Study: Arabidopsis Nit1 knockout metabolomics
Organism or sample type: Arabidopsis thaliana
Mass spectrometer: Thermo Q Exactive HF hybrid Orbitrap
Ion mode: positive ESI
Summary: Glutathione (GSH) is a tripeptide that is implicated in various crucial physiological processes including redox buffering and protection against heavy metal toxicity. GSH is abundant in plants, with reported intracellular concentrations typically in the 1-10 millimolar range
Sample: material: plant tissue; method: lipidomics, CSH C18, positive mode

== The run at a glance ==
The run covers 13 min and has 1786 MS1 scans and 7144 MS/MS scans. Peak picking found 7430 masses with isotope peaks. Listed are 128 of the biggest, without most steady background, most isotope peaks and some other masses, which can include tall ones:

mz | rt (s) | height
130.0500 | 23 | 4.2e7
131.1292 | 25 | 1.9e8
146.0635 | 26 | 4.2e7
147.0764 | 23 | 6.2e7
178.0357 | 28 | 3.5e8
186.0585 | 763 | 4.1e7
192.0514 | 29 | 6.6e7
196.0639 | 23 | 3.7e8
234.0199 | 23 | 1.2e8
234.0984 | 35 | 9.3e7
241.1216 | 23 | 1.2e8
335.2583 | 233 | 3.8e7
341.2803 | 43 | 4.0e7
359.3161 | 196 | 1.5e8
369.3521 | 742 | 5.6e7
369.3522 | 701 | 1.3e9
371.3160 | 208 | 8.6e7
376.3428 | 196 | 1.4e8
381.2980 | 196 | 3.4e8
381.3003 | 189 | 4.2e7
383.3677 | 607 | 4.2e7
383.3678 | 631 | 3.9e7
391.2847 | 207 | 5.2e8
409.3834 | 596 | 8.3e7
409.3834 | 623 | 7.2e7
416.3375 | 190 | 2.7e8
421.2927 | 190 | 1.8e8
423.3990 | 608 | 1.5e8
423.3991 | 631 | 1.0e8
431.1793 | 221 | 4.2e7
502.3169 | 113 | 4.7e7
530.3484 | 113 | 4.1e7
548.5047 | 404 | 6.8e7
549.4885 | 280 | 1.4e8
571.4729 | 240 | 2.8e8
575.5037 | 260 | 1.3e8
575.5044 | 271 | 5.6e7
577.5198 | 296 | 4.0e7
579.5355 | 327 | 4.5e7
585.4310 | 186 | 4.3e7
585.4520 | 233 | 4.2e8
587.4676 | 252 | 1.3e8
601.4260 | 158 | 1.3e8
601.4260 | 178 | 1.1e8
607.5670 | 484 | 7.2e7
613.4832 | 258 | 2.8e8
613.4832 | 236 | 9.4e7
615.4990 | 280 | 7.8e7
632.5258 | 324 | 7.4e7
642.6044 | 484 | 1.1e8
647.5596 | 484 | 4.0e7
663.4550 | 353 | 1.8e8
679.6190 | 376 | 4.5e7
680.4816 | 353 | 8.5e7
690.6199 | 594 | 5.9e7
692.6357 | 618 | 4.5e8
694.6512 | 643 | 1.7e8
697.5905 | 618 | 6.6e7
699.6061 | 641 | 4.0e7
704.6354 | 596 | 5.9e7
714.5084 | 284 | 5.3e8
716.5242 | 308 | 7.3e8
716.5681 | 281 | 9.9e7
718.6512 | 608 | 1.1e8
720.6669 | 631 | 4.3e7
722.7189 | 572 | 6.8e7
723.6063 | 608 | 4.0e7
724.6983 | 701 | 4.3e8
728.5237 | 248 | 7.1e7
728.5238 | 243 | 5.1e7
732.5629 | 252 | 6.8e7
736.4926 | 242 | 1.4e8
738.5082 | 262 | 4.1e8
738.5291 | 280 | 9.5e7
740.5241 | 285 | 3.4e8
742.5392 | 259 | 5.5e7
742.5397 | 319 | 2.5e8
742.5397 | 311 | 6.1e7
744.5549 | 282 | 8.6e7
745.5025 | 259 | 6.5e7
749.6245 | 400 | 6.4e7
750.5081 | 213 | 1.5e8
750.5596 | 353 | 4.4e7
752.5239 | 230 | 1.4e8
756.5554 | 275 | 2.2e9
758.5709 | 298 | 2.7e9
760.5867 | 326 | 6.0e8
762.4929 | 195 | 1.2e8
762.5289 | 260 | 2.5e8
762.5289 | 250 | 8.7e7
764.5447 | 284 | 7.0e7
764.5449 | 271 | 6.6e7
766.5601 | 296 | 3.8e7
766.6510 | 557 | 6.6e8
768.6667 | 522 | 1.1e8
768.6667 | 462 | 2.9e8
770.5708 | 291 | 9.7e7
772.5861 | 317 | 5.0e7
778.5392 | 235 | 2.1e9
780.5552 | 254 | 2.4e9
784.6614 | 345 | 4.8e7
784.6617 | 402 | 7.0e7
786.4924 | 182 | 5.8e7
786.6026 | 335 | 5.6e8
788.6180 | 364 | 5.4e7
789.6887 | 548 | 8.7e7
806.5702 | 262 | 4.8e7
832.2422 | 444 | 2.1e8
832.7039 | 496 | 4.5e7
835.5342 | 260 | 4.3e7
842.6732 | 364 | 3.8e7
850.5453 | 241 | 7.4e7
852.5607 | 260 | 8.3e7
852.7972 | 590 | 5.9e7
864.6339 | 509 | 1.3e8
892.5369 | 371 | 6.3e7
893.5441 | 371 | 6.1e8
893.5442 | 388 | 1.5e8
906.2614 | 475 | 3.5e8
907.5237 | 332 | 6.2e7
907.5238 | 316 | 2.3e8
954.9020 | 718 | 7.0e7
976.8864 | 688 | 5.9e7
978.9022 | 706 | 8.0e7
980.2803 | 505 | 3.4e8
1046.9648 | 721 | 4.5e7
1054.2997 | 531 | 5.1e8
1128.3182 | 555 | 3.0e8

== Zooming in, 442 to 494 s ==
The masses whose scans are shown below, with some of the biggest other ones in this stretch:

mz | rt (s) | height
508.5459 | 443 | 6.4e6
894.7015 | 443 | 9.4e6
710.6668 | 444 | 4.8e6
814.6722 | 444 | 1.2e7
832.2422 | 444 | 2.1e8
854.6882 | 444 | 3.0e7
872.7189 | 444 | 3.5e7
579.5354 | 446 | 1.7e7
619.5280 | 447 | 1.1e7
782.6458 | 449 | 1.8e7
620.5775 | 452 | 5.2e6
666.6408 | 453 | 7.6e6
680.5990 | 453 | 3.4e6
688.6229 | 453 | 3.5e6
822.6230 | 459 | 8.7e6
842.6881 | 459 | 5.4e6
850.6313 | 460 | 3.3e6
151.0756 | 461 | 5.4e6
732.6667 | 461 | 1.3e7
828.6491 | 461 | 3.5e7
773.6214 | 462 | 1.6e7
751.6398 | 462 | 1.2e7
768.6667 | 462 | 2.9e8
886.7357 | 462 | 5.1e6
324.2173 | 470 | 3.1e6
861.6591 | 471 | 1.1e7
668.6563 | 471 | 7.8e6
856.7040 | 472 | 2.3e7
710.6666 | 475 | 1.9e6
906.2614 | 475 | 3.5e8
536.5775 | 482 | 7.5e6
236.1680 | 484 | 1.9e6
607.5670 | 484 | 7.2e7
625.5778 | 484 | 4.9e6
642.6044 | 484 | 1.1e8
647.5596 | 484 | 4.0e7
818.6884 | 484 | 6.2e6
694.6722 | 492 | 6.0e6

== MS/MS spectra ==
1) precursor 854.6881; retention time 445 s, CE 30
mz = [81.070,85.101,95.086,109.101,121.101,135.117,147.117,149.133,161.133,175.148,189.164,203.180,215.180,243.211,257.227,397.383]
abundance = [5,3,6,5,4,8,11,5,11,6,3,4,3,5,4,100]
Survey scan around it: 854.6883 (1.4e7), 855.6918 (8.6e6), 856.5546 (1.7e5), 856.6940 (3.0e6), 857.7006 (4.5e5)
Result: [M+NH4]+ of C53H88O7. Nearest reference: *OCC1OC(OC2CCC3(C)C(=CCC4C3CCC3(C)C(C(C)CCC(CC)C(C)C)CCC43)C2)C(O)C(O)C1O with * = one 18:3 acyl chain; the fit is partial.
Peak assignments: 109.101 C8H13+; 135.117 C10H15+; 147.117 C11H15+; 149.133 C11H17+; 161.133 C12H17+; 175.148 C13H19+; 189.164 C14H21+; 203.180 C15H23+; 215.180 C16H23+; 243.211 C18H27+; 257.227 C19H29+; 397.383 C29H49+

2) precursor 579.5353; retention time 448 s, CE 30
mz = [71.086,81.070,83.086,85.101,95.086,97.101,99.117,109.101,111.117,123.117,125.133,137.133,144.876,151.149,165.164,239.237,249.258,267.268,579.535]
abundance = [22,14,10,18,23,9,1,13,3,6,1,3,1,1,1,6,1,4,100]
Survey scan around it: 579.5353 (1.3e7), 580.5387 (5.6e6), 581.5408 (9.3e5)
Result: Composition C37H71O4+; not identified further. Likely class: Glycerolipids.
Peak assignments: 71.086 C5H11+; 81.070 C6H9+; 83.086 C6H11+; 85.101 C6H13+; 95.086 C7H11+; 97.101 C7H13+; 99.117 C7H15+; 109.101 C8H13+; 111.117 C8H15+; 123.117 C9H15+; 125.133 C9H17+; 137.133 C10H17+; 151.149 C11H19+; 239.237 C16H31O+; 267.268 C18H35O+; 579.535 C37H71O4+ (precursor)

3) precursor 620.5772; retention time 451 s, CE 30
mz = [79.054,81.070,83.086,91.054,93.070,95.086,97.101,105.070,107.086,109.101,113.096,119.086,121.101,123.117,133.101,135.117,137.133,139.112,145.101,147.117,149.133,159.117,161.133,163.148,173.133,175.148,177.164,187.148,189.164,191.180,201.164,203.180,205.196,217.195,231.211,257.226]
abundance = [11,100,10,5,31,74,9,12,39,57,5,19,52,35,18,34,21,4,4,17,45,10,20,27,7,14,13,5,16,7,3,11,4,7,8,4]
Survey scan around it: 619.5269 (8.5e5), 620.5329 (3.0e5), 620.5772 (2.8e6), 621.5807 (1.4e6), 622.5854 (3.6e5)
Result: Best ion formula, uncertain: C43H74NO+. Likely class: Prenol lipids.
Peak assignments: 79.054 C6H7+; 81.070 C6H9+; 83.086 C6H11+; 91.054 C7H7+; 93.070 C7H9+; 95.086 C7H11+; 97.101 C7H13+; 105.070 C8H9+; 107.086 C8H11+; 109.101 C8H13+; 113.096 C7H13O+; 119.086 C9H11+; 123.117 C9H15+; 133.101 C10H13+; 135.117 C10H15+; 137.133 C10H17+; 139.112 C9H15O+; 147.117 C11H15+; 149.133 C11H17+; 159.117 C12H15+; 161.133 C12H17+; 163.148 C12H19+; 173.133 C13H17+; 175.148 C13H19+; 177.164 C13H21+; 187.148 C14H19+; 189.164 C14H21+; 191.180 C14H23+; 203.180 C15H23+; 217.195 C16H25+; 231.211 C17H27+; 257.226 C19H29+

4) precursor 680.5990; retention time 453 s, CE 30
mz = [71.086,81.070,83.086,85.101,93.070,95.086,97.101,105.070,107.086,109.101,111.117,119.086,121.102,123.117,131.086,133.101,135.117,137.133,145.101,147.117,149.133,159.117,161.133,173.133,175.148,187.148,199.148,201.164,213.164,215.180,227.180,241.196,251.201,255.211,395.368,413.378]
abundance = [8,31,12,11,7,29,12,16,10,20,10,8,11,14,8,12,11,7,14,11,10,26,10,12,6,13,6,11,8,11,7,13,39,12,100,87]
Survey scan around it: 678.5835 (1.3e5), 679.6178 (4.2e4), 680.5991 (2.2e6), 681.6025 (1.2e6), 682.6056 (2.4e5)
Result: Best ion formula, uncertain: C45H78NO3+.
Peak assignments: 71.086 C5H11+; 81.070 C6H9+; 83.086 C6H11+; 85.101 C6H13+; 93.070 C7H9+; 95.086 C7H11+; 97.101 C7H13+; 105.070 C8H9+; 107.086 C8H11+; 109.101 C8H13+; 111.117 C8H15+; 119.086 C9H11+; 123.117 C9H15+; 131.086 C10H11+; 133.101 C10H13+; 135.117 C10H15+; 137.133 C10H17+; 145.101 C11H13+; 147.117 C11H15+; 149.133 C11H17+; 159.117 C12H15+; 161.133 C12H17+; 173.133 C13H17+; 175.148 C13H19+; 187.148 C14H19+; 199.148 C15H19+; 201.164 C15H21+; 213.164 C16H21+; 215.180 C16H23+; 227.180 C17H23+; 241.196 C18H25+; 251.201 C16H27O2+; 255.211 C19H27+; 395.368 C29H47+; 413.378 C29H49O+

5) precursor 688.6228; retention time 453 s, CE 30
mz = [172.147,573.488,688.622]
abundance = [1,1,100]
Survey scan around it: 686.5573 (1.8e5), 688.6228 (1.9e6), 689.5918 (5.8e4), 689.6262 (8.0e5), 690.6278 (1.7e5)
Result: Lipid Cer 42:1;O3 (C42H83NO4, [M+Na]+); chains and positions are not fixed. This ion alone may not settle the call.
Peak assignments: 573.488 C35H66NaO4+; 688.622 C42H83NNaO4+ (precursor)

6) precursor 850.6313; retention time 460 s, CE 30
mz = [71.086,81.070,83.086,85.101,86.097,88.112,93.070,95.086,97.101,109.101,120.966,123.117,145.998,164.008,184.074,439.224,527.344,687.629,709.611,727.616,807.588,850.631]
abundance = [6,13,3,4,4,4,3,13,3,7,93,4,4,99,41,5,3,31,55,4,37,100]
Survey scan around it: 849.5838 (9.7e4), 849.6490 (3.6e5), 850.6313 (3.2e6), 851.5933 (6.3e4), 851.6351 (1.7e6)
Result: Composition C47H90NNaO8P+; not identified further. Likely class: Glycerophospholipids.
Peak assignments: 71.086 C5H11+; 81.070 C6H9+; 85.101 C6H13+; 95.086 C7H11+; 109.101 C8H13+; 123.117 C9H15+; 164.008 C2H8NNaO4P+; 709.611 C45H82NaO4+; 807.588 C45H85NaO8P+ loss of C2H5N; 850.631 C47H90NNaO8P+ (precursor)

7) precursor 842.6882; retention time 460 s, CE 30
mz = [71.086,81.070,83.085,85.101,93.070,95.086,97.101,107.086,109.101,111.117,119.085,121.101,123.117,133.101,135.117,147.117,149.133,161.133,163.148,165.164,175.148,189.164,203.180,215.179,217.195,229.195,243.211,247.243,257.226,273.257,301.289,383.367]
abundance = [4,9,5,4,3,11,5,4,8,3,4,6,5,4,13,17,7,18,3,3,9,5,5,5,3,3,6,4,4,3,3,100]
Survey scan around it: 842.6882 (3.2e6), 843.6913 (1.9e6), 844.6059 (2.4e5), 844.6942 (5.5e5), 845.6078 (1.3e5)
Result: Likely formula C52H88O7 ([M+NH4]+, ion C52H92NO7+). Likely class: Steroids and steroid derivatives.
Structure candidates for C52H88O7 [M+NH4]+, most likely first: CCC=CCC=CCC=CCCCCCCCC(=O)OCC1OC(OC2CCC3(C)C(CCC4C3CCC3(C)C(C(C)CCC(C)C(C)C)CCC43)C2)C(O)C(O)C1O (in silico): 10%; CCCCC=CCC=CCCCCCCCC(=O)OCC1OC(OC2CCC3(C)C(=CCC4C3CCC3(C)C(C(C)CCC(CC)C(C)C)CCC43)C2)C(O)C(O)C1O: 9%; CCCCCCC=CCC=CCCCCCCCC(=O)OCC1OC(OC2CCC3(C)C(=CCC4C3CCC3(C)C(C(C)CCCC(C)C)CCC43)C2)C(O)C(O)C1O: 6%; something else: 75%
Peak assignments: 81.070 C6H9+; 83.085 C6H11+; 95.086 C7H11+; 97.101 C7H13+; 107.086 C8H11+; 109.101 C8H13+; 123.117 C9H15+; 135.117 C10H15+; 147.117 C11H15+; 149.133 C11H17+; 161.133 C12H17+; 175.148 C13H19+; 189.164 C14H21+; 203.180 C15H23+; 215.179 C16H23+; 243.211 C18H27+; 383.367 C28H47+

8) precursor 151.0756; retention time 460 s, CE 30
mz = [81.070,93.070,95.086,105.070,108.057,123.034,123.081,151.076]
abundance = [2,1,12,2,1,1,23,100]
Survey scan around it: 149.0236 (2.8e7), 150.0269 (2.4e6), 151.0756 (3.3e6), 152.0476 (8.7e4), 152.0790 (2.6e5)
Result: Composition C9H11O2+; not identified further.
Peak assignments: 81.070 C6H9+ loss of C3H2O2; 93.070 C7H9+ loss of C2H2O2; 95.086 C7H11+ loss of C2O2; 105.070 C8H9+ loss of CH2O2; 123.081 C8H11O+ loss of CO; 151.076 C9H11O2+ (precursor)

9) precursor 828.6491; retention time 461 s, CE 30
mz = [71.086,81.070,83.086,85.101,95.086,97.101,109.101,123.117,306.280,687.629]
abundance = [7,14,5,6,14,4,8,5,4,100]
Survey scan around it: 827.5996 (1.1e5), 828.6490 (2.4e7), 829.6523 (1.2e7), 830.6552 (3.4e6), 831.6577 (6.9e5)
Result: [M+H]+ of PE 42:2, C47H90NO8P (rule-based lipid annotation).
Peak assignments: 71.086 C5H11+; 81.070 C6H9+; 83.086 C6H11+; 85.101 C6H13+; 95.086 C7H11+; 97.101 C7H13+; 109.101 C8H13+; 123.117 C9H15+; 687.629 C45H83O4+

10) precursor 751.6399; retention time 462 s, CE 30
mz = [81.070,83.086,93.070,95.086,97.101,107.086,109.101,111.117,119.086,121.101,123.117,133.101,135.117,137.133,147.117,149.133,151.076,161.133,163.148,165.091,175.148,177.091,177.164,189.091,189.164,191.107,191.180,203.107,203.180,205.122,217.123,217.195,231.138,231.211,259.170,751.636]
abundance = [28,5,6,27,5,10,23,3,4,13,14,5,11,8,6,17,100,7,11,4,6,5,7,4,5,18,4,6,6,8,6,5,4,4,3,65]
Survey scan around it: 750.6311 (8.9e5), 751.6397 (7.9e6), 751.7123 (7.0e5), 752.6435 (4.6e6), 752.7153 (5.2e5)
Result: Best ion formula, uncertain: C53H83O2+. Likely class: Prenol lipids.
Structure candidates for C53H82O2 [M+H]+, most likely first: plastochromanol 8, CC(C)=CCCC(C)=CCCC(C)=CCCC(C)=CCCC(C)=CCCC(C)=CCCC(C)=CCCC(C)=CCCC1(C)CCc2cc(O)c(C)c(C)c2O1: 8%; plastoquinol-9, CC(C)=CCCC(C)=CCCC(C)=CCCC(C)=CCCC(C)=CCCC(C)=CCCC(C)=CCCC(C)=CCCC(C)=CCc1cc(O)c(C)c(C)c1O: 8%; something else: 84%
Peak assignments: 81.070 C6H9+; 83.086 C6H11+; 93.070 C7H9+; 95.086 C7H11+; 97.101 C7H13+; 107.086 C8H11+; 109.101 C8H13+; 119.086 C9H11+; 123.117 C9H15+; 133.101 C10H13+; 135.117 C10H15+; 137.133 C10H17+; 147.117 C11H15+; 149.133 C11H17+; 151.076 C9H11O2+; 161.133 C12H17+; 163.148 C12H19+; 165.091 C10H13O2+; 175.148 C13H19+; 177.091 C11H13O2+; 177.164 C13H21+; 189.164 C14H21+; 191.107 C12H15O2+; 191.180 C14H23+; 203.107 C13H15O2+; 203.180 C15H23+; 205.122 C13H17O2+; 217.123 C14H17O2+; 217.195 C16H25+; 751.636 C53H83O2+ (precursor)

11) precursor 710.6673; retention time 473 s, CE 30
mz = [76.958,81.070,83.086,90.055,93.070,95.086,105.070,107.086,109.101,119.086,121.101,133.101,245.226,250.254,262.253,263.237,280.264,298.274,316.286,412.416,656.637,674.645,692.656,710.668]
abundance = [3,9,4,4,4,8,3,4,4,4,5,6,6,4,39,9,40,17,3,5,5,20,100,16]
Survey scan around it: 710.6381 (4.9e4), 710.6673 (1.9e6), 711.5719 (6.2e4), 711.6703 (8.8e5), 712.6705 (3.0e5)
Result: Likely formula C44H87NO5 ([M+H]+, ion C44H88NO5+). Likely class: Sphingolipids.
Peak assignments: 81.070 C6H9+; 83.086 C6H11+; 93.070 C7H9+; 95.086 C7H11+; 107.086 C8H11+; 109.101 C8H13+; 133.101 C10H13+; 250.254 C17H32N+; 262.253 C18H32N+; 263.237 C18H31O+; 280.264 C18H34NO+; 298.274 C18H36NO2+; 412.416 C26H54NO2+; 674.645 C44H84NO3+ loss of 2 H2O; 692.656 C44H86NO4+ loss of H2O; 710.668 C44H88NO5+ (precursor)

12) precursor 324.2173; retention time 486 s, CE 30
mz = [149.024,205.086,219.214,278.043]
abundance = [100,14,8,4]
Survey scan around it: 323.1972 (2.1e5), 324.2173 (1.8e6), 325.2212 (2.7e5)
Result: Likely formula C18H26O4 ([M+NH4]+, ion C18H30NO4+). Likely class: Benzene and substituted derivatives.
Structure candidates for C18H26O4 [M+NH4]+, most likely first: 1-O-butyl 2-O-hexyl benzene-1,2-dicarboxylate, CCCCCCOC(=O)c1ccccc1C(=O)OCCCC: 13%; something else: 87%
Peak assignments: 149.024 C8H5O3+

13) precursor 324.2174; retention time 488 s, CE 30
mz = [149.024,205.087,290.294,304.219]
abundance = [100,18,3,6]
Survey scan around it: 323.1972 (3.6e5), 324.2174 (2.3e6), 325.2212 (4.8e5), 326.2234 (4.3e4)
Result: Likely formula C18H26O4 ([M+NH4]+, ion C18H30NO4+). Likely class: Benzene and substituted derivatives.
Structure candidates for C18H26O4 [M+NH4]+, most likely first: 1-O-butyl 2-O-hexyl benzene-1,2-dicarboxylate, CCCCCCOC(=O)c1ccccc1C(=O)OCCCC: 13%; something else: 87%
Peak assignments: 149.024 C8H5O3+

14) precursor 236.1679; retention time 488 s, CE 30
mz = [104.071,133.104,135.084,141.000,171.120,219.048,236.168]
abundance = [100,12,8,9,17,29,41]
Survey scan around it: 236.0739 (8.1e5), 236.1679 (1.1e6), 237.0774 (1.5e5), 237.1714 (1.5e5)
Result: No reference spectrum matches. Tentative formulas, best first: C11H26NO2S+ 0.48. By mass alone: 104.071 C4H10NO2+.

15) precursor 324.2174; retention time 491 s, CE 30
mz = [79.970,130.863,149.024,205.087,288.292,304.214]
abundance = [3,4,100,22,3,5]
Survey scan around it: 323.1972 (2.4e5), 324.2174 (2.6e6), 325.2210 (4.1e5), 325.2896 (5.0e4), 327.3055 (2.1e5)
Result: Likely formula C18H26O4 ([M+NH4]+, ion C18H30NO4+). Likely class: Benzene and substituted derivatives.
Structure candidates for C18H26O4 [M+NH4]+, most likely first: 1-O-butyl 2-O-hexyl benzene-1,2-dicarboxylate, CCCCCCOC(=O)c1ccccc1C(=O)OCCCC: 13%; something else: 87%
Peak assignments: 149.024 C8H5O3+

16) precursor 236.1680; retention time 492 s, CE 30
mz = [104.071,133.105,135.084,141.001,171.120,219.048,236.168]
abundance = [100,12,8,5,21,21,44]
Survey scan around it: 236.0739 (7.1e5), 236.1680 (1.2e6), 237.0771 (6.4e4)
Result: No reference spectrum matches. Tentative formulas, best first: C11H26NO2S+ 0.80. The first would be C11H25NO2S as [M+H]+. Under C11H26NO2S+: assigned ions: 171.120 C10H19S+, 135.084 C6H15OS+, 133.105 C7H17S+, 104.071 C4H10NO2+.

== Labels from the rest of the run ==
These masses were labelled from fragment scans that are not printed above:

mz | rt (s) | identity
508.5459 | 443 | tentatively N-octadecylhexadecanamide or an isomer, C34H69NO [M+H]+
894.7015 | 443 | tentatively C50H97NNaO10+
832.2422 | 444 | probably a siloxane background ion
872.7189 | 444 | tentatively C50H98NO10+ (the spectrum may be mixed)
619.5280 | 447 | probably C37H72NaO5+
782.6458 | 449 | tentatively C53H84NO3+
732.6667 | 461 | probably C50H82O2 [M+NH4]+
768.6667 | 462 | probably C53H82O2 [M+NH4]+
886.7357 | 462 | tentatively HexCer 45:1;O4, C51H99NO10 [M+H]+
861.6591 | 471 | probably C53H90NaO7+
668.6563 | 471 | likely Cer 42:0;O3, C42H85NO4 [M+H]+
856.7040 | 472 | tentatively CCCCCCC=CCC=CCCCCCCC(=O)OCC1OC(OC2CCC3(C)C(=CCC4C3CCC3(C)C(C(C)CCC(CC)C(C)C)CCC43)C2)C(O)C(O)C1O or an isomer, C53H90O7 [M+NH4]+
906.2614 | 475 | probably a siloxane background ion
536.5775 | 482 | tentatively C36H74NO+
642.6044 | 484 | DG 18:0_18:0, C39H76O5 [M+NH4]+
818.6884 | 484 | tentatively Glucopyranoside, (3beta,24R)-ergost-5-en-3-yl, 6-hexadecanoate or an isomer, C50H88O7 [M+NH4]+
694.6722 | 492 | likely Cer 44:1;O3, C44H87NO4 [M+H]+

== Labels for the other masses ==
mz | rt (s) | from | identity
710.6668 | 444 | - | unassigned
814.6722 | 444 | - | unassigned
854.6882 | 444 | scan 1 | probably C53H88O7 [M+NH4]+
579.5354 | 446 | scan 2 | C37H71O4+
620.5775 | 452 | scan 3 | tentatively C43H74NO+
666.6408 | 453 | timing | probably [M+H]+ of the molecule that gives 688.6229 (likely Cer 42:1;O3)
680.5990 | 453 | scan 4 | tentatively C45H78NO3+
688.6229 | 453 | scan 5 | likely Cer 42:1;O3, C42H83NO4 [M+Na]+
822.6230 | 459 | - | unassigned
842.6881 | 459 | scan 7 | probably C52H88O7 [M+NH4]+
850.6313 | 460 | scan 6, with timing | probably [M+Na]+ of the molecule that gives 828.6491 (PE 42:2)
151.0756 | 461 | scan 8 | C9H11O2+
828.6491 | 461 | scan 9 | PE 42:2, C47H90NO8P [M+H]+
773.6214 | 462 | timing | probably [M+Na]+ of the molecule that gives 768.6667 (C53H82O2)
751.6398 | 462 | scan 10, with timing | probably [M+H]+ of the molecule that gives 768.6667 (C53H82O2)
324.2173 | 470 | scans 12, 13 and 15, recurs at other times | probably C18H26O4 [M+NH4]+ (perhaps background, or a peak's tail)
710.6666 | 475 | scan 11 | probably C44H87NO5 [M+H]+
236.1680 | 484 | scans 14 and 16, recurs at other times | unassigned (perhaps background, or a peak's tail)
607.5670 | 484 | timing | probably [M+H-H2O]+ of the molecule that gives 642.6044 (DG 18:0_18:0)
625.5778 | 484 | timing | probably [M+H]+ of the molecule that gives 642.6044 (DG 18:0_18:0)
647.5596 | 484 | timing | probably [M+Na]+ of the molecule that gives 642.6044 (DG 18:0_18:0)

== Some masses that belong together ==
- At 453 s, 2 masses probably come from one molecule, likely Cer 42:1;O3 (C42H83NO4): 688.6229 [M+Na]+ and 666.6408 [M+H]+.
- At 461 s, 2 masses probably come from one molecule, PE 42:2 (C47H90NO8P): 828.6491 [M+H]+ and 850.6313 [M+Na]+.
- At 462 s, 3 masses probably come from one molecule, C53H82O2: 768.6667 [M+NH4]+, 751.6398 [M+H]+ and 773.6214 [M+Na]+.
- At 484 s, 4 masses probably come from one molecule, DG 18:0_18:0 (C39H76O5): 642.6044 [M+NH4]+, 625.5778 [M+H]+, 647.5596 [M+Na]+ and 607.5670 [M+H-H2O]+.